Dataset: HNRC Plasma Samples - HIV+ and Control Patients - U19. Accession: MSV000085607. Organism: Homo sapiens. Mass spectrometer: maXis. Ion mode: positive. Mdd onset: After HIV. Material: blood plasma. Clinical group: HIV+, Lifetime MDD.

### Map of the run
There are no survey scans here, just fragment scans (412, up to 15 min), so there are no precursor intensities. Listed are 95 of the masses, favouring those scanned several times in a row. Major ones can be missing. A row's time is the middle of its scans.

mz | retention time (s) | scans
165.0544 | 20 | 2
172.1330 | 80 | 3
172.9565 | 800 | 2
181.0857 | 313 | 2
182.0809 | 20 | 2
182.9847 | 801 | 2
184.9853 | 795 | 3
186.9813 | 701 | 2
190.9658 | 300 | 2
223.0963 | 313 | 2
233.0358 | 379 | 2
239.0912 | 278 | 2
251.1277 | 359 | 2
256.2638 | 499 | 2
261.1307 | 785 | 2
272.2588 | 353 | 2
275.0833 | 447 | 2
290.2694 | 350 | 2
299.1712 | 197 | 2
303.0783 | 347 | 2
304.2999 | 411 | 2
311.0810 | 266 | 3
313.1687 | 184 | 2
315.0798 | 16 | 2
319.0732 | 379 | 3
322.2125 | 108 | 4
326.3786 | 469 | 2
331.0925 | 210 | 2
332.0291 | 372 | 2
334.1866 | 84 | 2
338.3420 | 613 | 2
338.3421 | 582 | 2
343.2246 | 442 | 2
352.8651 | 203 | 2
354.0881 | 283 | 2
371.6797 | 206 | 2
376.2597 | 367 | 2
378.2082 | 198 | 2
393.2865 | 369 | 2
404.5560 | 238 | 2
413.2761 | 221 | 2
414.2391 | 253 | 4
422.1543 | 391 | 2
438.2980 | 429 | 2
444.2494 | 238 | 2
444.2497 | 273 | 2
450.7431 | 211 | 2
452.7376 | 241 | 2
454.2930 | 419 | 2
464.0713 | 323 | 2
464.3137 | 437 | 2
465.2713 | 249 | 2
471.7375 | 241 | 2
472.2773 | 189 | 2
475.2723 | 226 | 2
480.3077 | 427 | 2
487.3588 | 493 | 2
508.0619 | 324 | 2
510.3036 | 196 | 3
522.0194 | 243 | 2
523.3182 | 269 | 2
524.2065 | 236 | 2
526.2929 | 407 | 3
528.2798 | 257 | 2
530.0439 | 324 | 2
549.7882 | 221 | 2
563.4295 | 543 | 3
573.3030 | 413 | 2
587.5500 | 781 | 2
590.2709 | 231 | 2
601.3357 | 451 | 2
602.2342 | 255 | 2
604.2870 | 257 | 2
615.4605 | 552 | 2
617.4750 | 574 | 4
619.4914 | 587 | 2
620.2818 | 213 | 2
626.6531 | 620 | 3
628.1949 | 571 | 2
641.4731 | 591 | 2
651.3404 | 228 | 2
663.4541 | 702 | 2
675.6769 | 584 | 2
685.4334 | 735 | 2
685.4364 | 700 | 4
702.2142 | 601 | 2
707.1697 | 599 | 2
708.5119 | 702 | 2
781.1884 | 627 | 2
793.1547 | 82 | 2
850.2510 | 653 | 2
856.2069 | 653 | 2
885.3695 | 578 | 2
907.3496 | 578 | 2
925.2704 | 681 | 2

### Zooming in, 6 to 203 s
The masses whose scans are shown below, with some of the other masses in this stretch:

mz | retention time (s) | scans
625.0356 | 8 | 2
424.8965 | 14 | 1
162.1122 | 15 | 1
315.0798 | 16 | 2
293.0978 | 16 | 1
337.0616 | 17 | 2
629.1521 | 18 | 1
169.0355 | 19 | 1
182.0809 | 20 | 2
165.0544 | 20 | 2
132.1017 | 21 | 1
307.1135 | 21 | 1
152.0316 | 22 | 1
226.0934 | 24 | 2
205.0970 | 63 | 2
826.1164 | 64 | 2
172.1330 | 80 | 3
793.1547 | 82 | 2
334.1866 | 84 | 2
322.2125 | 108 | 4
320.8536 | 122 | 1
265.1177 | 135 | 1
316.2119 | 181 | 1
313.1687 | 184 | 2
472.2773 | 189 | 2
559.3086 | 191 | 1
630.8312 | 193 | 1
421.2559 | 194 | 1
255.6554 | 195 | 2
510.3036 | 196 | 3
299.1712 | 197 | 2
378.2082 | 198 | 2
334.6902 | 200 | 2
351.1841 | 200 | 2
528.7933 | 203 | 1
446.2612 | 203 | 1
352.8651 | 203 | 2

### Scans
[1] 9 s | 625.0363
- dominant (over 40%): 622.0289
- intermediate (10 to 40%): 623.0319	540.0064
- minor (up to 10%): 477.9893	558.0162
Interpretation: Reads as inorganic or metal-containing ion. This scan alone may not settle the call. Confidence 0.78.

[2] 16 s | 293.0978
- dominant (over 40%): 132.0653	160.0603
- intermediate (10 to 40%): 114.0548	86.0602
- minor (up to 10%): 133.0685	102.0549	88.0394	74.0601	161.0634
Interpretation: Neutral formula C10H16N2O8 ([M+H]+); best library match EDTA, SMILES O=C(O)CN(CCN(CC(=O)O)CC(=O)O)CC(=O)O.
Peak formulas, by exact mass: 160.0603: C6H10NO4+ from *CCN(CC(=O)O)CC(=O)O | 132.0653: C5H10NO3+ loss of C5H7NO5 | 114.0548: C5H8NO2+ loss of C5H9NO6 | 102.0549: C4H8NO2+ loss of C6H9NO6 | 88.0394: C3H6NO2+ | 86.0602: C4H8NO+ | 74.0601: C3H8NO+

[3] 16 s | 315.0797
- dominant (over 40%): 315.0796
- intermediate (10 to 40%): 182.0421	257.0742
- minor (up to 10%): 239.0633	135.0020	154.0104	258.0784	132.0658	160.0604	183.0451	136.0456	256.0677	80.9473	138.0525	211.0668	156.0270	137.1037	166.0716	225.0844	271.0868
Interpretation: Comes out with scan 2, and the two masses fit one molecule, C10H16N2O8, as [M+H]+ there and [M+Na]+ here. Tentative: EDTA (C10H16N2O8, [M+Na]+), O=C(O)CN(CCN(CC(=O)O)CC(=O)O)CC(=O)O, or a close isomer.
Peak formulas, by exact mass: 315.0796: C10H16N2NaO8+ (precursor) | 257.0742: C8H14N2NaO6+ loss of C2H2O2 | 239.0633: C8H12N2NaO5+ loss of C2H4O3 | 182.0421: C6H9NNaO4+ loss of C4H7NO4 | 156.0270: C4H7NNaO4+ loss of C6H9NO4 | 154.0104: C4H5NNaO4+ loss of C6H11NO4 | 138.0525: C5H9NNaO2+ loss of C5H7NO6

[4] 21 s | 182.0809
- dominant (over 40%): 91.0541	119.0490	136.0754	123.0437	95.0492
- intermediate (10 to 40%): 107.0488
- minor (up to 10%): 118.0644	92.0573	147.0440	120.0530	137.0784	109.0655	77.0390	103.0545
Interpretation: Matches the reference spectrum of Tyrosine. Formula C9H11NO3, ion [M+H]+, structure c1cc(CC(N)C(=O)O)ccc1O.
Peak formulas, by exact mass: 147.0440: C9H7O2+ loss of H2O + NH3 | 136.0754: C8H10NO+ tyrosine immonium | 123.0437: C7H7O2+ loss of C2H5NO | 119.0490: C8H7O+ loss of CH5NO2 | 118.0644: C8H8N+ loss of CH2O2 + H2O | 109.0655: C7H9O+ from *Cc1ccc(O)cc1 | 107.0488: C7H7O+ hydroxybenzyl | 103.0545: C8H7+ loss of CH5NO3 | 95.0492: C6H7O+ from *c1ccc(O)cc1 | 91.0541: C7H7+ benzyl/tropylium | 77.0390: C6H5+ phenyl

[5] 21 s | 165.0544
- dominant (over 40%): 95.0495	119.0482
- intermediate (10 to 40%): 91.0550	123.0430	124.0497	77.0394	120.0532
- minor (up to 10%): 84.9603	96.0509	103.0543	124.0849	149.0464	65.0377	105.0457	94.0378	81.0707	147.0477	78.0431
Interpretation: Composition C9H9O3+; not identified further. Another ion of the same compound would help confirm this. Confidence 0.96.
Peak formulas, by exact mass: 123.0430: C7H7O2+ loss of C2H2O | 119.0482: C8H7O+ loss of CH2O2 | 103.0543: C8H7+ loss of CH2O3 | 95.0495: C6H7O+ loss of C3H2O2 | 91.0550: C7H7+ loss of C2H2O3 | 81.0707: C6H9+ loss of C3O3 | 77.0394: C6H5+ loss of C3H4O3 | 65.0377: C5H5+ loss of C4H4O3

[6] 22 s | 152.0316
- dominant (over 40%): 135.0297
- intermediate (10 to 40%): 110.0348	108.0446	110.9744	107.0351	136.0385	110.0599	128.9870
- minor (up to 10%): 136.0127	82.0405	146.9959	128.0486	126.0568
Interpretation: Composition C5H7NNaO3+; not identified further. Another ion of the same compound would help confirm this.

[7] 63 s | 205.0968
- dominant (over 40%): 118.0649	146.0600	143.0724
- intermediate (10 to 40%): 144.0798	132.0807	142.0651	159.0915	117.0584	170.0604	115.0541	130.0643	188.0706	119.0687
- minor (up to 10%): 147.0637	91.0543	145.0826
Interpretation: Neutral formula C11H12N2O2 ([M+H]+); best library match Tryptophan, SMILES c12ccccc1c(CC(N)C(=O)O)c[nH]2.
Peak formulas, by exact mass: 188.0706: C11H10NO2+ loss of NH3 | 170.0604: C11H8NO+ loss of H2O + NH3 | 159.0915: C10H11N2+ tryptophan immonium | 146.0600: C9H8NO+ loss of C2H5NO | 144.0798: C10H10N+ loss of CH3NO2 | 143.0724: C10H9N+• | 142.0651: C10H8N+ loss of CH5NO2 | 132.0807: C9H10N+ from *Cc1c[nH]c2ccccc12 | 130.0643: C9H8N+ indolylmethyl (quinolinium) | 118.0649: C8H8N+ from *c1c[nH]c2ccccc12 | 115.0541: C9H7+ loss of C2H6N2O2 | 91.0543: C7H7+ loss of C4H6N2O2

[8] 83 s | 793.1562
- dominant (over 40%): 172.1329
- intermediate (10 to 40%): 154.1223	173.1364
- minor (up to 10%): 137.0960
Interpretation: Small ions: 172.1329 C9H18NO2+, 154.1223 C9H16NO+. Formula: undetermined. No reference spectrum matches.

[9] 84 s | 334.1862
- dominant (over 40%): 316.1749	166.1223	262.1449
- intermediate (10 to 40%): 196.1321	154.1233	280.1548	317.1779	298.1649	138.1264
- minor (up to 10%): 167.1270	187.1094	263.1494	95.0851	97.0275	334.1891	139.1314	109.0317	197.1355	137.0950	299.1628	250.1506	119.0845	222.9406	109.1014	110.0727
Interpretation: Mass differences fit H2O to 316.1749, 2 H2O to 298.1649, 3 H2O to 280.1548, C6H12O6 to 154.1233. Small ions: 166.1223 C10H16NO+, 109.1014 C8H13+, 95.0851 C7H11+. Formula: undetermined. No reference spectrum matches.

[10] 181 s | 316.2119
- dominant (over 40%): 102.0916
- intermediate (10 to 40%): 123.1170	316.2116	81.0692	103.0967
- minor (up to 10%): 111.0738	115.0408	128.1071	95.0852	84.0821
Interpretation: Likely formula C16H29NO5 ([M+H]+, ion C16H30NO5+). Confidence 0.90. Class: Fatty Acyls.
Candidates for C16H29NO5 [M+H]+, with the chance of each: COC(=O)CCC(=O)OCCN1C(C)(C)CC(O)CC1(C)C (11%) | CC1(C)CC(OC(=O)CCCC(=O)O)CC(C)(C)N1CCO (in silico) (3%) | COC(=O)CCC(=O)OC1CC(C)(C)N(CCO)C(C)(C)C1 (in silico) (3%) | something else (83%)
Peak formulas, by exact mass: 316.2116: C16H30NO5+ (precursor) | 128.1071: C7H14NO+ loss of C9H16O4 | 123.1170: C9H15+ loss of C7H15NO5 | 102.0916: C5H12NO+ | 95.0852: C7H11+ | 81.0692: C6H9+

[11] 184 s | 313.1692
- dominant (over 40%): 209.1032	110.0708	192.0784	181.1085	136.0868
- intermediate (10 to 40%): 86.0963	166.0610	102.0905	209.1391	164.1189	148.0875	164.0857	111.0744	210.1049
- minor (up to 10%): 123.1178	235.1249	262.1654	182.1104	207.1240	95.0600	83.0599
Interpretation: Small ions: 136.0868 C7H10N3+, 110.0708 C5H8N3+, 95.0600 C5H7N2+, 86.0963 C5H12N+, 83.0599 C4H7N2+. Commonly read as 110.0708 (histidine immonium), 86.0963 (leucine or isoleucine immonium), though other structures fit. Formula: undetermined. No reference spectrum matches.

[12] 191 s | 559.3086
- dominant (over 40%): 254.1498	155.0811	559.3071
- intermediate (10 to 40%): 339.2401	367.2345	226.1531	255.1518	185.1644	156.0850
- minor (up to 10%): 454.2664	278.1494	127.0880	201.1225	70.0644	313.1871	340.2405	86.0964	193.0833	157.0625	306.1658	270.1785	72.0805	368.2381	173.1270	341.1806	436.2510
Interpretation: Likely formula C24H42N6O9 ([M+H]+, ion C24H43N6O9+). Confidence 0.98. Class: Polypeptides.
Candidates for C24H42N6O9 [M+H]+, with the chance of each: CC(C)CC(NC(=O)C(NC(=O)CNC(=O)C1CCCN1)C(C)C)C(=O)NC(CO)C(=O)NC(CO)C(=O)O (23%) | CCC(C)C(NC(=O)C(NC(=O)CNC(=O)C1CCCN1)C(C)C)C(=O)NC(CO)C(=O)NC(CO)C(=O)O (in silico) (4%) | something else (73%)
Peak formulas, by exact mass: 559.3071: C24H43N6O9+ (precursor) | 454.2664: C21H36N5O6+ loss of C3H7NO3 | 313.1871: C14H25N4O4+ | 306.1658: C12H24N3O6+ | 278.1494: C14H20N3O3+ | 254.1498: C12H20N3O3+ | 226.1531: C9H18N6O+• | 201.1225: C9H17N2O3+ | 193.0833: C7H9N6O+ | 185.1644: C10H21N2O+ | 155.0811: C7H11N2O2+ | 86.0964: C5H12N+ | 72.0805: C4H10N+ | 70.0644: C4H8N+

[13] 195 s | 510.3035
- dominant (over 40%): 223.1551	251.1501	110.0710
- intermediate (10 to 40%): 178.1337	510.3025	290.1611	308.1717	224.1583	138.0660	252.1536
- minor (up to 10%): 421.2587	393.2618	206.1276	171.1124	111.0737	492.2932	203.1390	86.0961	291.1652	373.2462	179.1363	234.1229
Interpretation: [M+H]+ of C23H39N7O6; a weak lead is CC(C)CC(NC(=O)CNC(=O)C(CC(C)C)NC(=O)C(N)Cc1cnc[nH]1)C(=O)NC(C)C(=O)O or something close to it. Confidence 0.52. Class: Polypeptides.
Candidates for C23H39N7O6 [M+H]+, with the chance of each: CC(C)CC(NC(=O)CNC(=O)C(CC(C)C)NC(=O)C(N)Cc1cnc[nH]1)C(=O)NC(C)C(=O)O (32%) | CCC(C)C(NC(=O)C(N)Cc1cnc[nH]1)C(=O)NCC(=O)NC(CC(C)C)C(=O)NC(C)C(=O)O (in silico) (3%) | something else (65%)
Peak formulas, by exact mass: 510.3025: C23H40N7O6+ (precursor) | 492.2932: C23H38N7O5+ loss of H2O | 308.1717: C14H22N5O3+ | 290.1611: C14H20N5O2+ | 251.1501: C12H19N4O2+ | 223.1551: C11H19N4O+ | 206.1276: C11H16N3O+ | 203.1390: C9H19N2O3+ | 178.1337: C10H16N3+ | 171.1124: C8H15N2O2+ | 138.0660: C6H8N3O+ | 110.0710: C5H8N3+

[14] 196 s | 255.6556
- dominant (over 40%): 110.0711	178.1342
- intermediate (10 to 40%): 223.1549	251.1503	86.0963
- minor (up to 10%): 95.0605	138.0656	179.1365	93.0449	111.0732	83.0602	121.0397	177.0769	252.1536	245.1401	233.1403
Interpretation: Formula: undetermined. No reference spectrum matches.

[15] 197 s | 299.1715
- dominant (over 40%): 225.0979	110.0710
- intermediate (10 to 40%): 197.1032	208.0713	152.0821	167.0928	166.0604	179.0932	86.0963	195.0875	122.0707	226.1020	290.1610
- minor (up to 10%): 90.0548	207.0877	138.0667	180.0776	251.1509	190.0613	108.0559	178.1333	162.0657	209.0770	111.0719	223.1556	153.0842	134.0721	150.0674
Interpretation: Tentative composition C13H23N4O4+. Confidence 0.75.
Peak formulas, by exact mass: 251.1509: C12H19N4O2+ loss of CH4O2 | 225.0979: C9H13N4O3+ loss of C4H10O | 197.1032: C8H13N4O2+ loss of C5H10O2 | 195.0875: C8H11N4O2+ loss of C5H12O2 | 179.0932: C8H11N4O+ loss of C5H12O3 | 178.1333: C10H16N3+ loss of C3H7NO4 | 167.0928: C7H11N4O+ loss of C6H12O3 | 166.0604: C7H8N3O2+ loss of C6H15NO2 | 162.0657: C8H8N3O+ | 152.0821: C7H10N3O+ loss of C6H13NO3 | 138.0667: C6H8N3O+ loss of C7H15NO3 | 122.0707: C6H8N3+ loss of C7H15NO4 | 110.0710: C5H8N3+ loss of C8H15NO4 | 108.0559: C5H6N3+ loss of C8H17NO4 | 90.0548: C3H8NO2+ | 86.0963: C5H12N+

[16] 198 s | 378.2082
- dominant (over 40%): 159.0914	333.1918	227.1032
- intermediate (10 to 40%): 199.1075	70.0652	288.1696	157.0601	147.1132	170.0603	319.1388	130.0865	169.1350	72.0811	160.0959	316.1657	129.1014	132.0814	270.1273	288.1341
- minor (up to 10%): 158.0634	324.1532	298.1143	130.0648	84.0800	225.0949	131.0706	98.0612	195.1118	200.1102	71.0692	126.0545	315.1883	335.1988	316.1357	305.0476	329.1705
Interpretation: Small ions: 159.0914 C10H11N2+, 157.0601 C6H9N2O3+, 131.0706 C6H11O3+, 130.0865 C6H12NO2+, 130.0648 C9H8N+, 84.0800 C5H10N+, 72.0811 C4H10N+, 70.0652 C4H8N+. Commonly read as 159.0914 (tryptophan immonium), 70.0652 (proline immonium), though other structures fit. Formula: undetermined. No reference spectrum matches.

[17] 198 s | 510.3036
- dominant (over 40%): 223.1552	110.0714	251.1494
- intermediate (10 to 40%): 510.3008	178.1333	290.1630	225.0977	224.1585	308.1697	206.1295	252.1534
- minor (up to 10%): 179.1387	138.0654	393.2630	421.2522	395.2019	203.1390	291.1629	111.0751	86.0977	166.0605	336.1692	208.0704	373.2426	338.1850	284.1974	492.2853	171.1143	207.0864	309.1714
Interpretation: [M+H]+ of C23H39N7O6; a weak lead is CC(C)CC(NC(=O)CNC(=O)C(CC(C)C)NC(=O)C(N)Cc1cnc[nH]1)C(=O)NC(C)C(=O)O or something close to it. Confidence 0.52. Class: Polypeptides.
Candidates for C23H39N7O6 [M+H]+, with the chance of each: CC(C)CC(NC(=O)CNC(=O)C(CC(C)C)NC(=O)C(N)Cc1cnc[nH]1)C(=O)NC(C)C(=O)O (32%) | CCC(C)C(NC(=O)C(N)Cc1cnc[nH]1)C(=O)NCC(=O)NC(CC(C)C)C(=O)NC(C)C(=O)O (in silico) (3%) | something else (65%)
Peak formulas, by exact mass: 510.3008: C23H40N7O6+ (precursor) | 395.2019: C17H27N6O5+ loss of C6H13NO | 338.1850: C20H24N3O2+ | 336.1692: C20H22N3O2+ | 308.1697: C14H22N5O3+ | 290.1630: C16H22N2O3+• | 225.0977: C9H13N4O3+ | 223.1552: C11H19N4O+ | 208.0704: C9H10N3O3+ | 206.1295: C13H18O2+• | 203.1390: C9H19N2O3+ | 178.1333: C10H16N3+ | 166.0605: C7H8N3O2+ | 138.0654: C6H8N3O+ | 110.0714: C5H8N3+

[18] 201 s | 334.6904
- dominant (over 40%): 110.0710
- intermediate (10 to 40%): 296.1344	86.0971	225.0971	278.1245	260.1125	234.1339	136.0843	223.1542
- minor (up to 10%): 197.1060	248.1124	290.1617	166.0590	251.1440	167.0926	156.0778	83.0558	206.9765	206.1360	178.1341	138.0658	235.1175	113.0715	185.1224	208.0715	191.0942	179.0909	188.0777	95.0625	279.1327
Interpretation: Small ions: 110.0710 C5H8N3+, 86.0971 C5H12N+. Commonly read as 110.0710 (histidine immonium), 86.0971 (leucine or isoleucine immonium), though other structures fit. Formula: undetermined. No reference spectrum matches.

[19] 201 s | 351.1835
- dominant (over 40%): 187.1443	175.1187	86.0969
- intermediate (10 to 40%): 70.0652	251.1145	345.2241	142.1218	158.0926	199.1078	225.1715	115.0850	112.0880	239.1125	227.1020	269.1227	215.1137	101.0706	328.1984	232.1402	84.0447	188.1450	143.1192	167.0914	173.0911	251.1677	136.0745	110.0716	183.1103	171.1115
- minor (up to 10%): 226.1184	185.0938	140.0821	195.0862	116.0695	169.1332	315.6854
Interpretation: Small ions: 169.1332 C9H17N2O+, 101.0706 C4H9N2O+, 86.0969 C5H12N+, 84.0447 C4H6NO+, 70.0652 C4H8N+. Commonly read as 86.0969 (leucine or isoleucine immonium), 70.0652 (proline immonium), though other structures fit. Formula: undetermined. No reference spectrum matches.

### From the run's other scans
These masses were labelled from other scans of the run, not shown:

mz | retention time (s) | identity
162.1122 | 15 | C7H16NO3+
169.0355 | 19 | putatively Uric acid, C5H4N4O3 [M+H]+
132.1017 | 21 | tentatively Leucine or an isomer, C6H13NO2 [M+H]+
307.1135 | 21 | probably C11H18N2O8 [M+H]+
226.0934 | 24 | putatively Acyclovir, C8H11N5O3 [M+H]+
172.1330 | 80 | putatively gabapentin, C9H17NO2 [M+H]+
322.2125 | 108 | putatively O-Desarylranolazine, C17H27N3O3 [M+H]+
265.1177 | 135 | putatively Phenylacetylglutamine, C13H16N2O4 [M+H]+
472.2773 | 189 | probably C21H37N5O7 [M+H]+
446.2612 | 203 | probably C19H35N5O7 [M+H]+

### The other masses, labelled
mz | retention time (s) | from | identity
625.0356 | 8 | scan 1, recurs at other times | probably an inorganic or metal-containing ion (perhaps background, or a peak's tail)
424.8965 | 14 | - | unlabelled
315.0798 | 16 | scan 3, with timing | probably [M+Na]+ of the molecule that gives 293.0978 (putatively EDTA), usually a lab contaminant
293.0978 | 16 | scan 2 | putatively EDTA, C10H16N2O8 [M+H]+, usually a lab contaminant
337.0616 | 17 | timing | probably [M+2Na-H]+ of the molecule that gives 293.0978 (putatively EDTA), usually a lab contaminant
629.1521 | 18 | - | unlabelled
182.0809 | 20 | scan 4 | putatively Tyrosine, C9H11NO3 [M+H]+
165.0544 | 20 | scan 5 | probably C9H9O3+
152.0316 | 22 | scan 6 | probably C5H7NNaO3+
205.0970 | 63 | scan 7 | putatively Tryptophan, C11H12N2O2 [M+H]+
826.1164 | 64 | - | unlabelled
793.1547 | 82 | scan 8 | unlabelled
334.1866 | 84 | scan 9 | unlabelled
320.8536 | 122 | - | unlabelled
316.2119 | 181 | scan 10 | probably C16H29NO5 [M+H]+
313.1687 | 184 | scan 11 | unlabelled
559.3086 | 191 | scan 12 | probably C24H42N6O9 [M+H]+
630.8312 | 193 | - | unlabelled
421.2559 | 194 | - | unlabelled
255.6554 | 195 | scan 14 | unlabelled
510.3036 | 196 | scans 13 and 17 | tentatively CC(C)CC(NC(=O)CNC(=O)C(CC(C)C)NC(=O)C(N)Cc1cnc[nH]1)C(=O)NC(C)C(=O)O or an isomer, C23H39N7O6 [M+H]+
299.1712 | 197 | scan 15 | tentatively C13H23N4O4+
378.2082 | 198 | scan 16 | unlabelled
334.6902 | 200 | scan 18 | unlabelled
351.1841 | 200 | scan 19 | unlabelled
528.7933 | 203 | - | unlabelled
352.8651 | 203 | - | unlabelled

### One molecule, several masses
- At 16 s, 3 masses probably come from one molecule, putatively EDTA (C10H16N2O8), usually a lab contaminant: 293.0978 [M+H]+, 315.0798 [M+Na]+ and 337.0616 [M+2Na-H]+.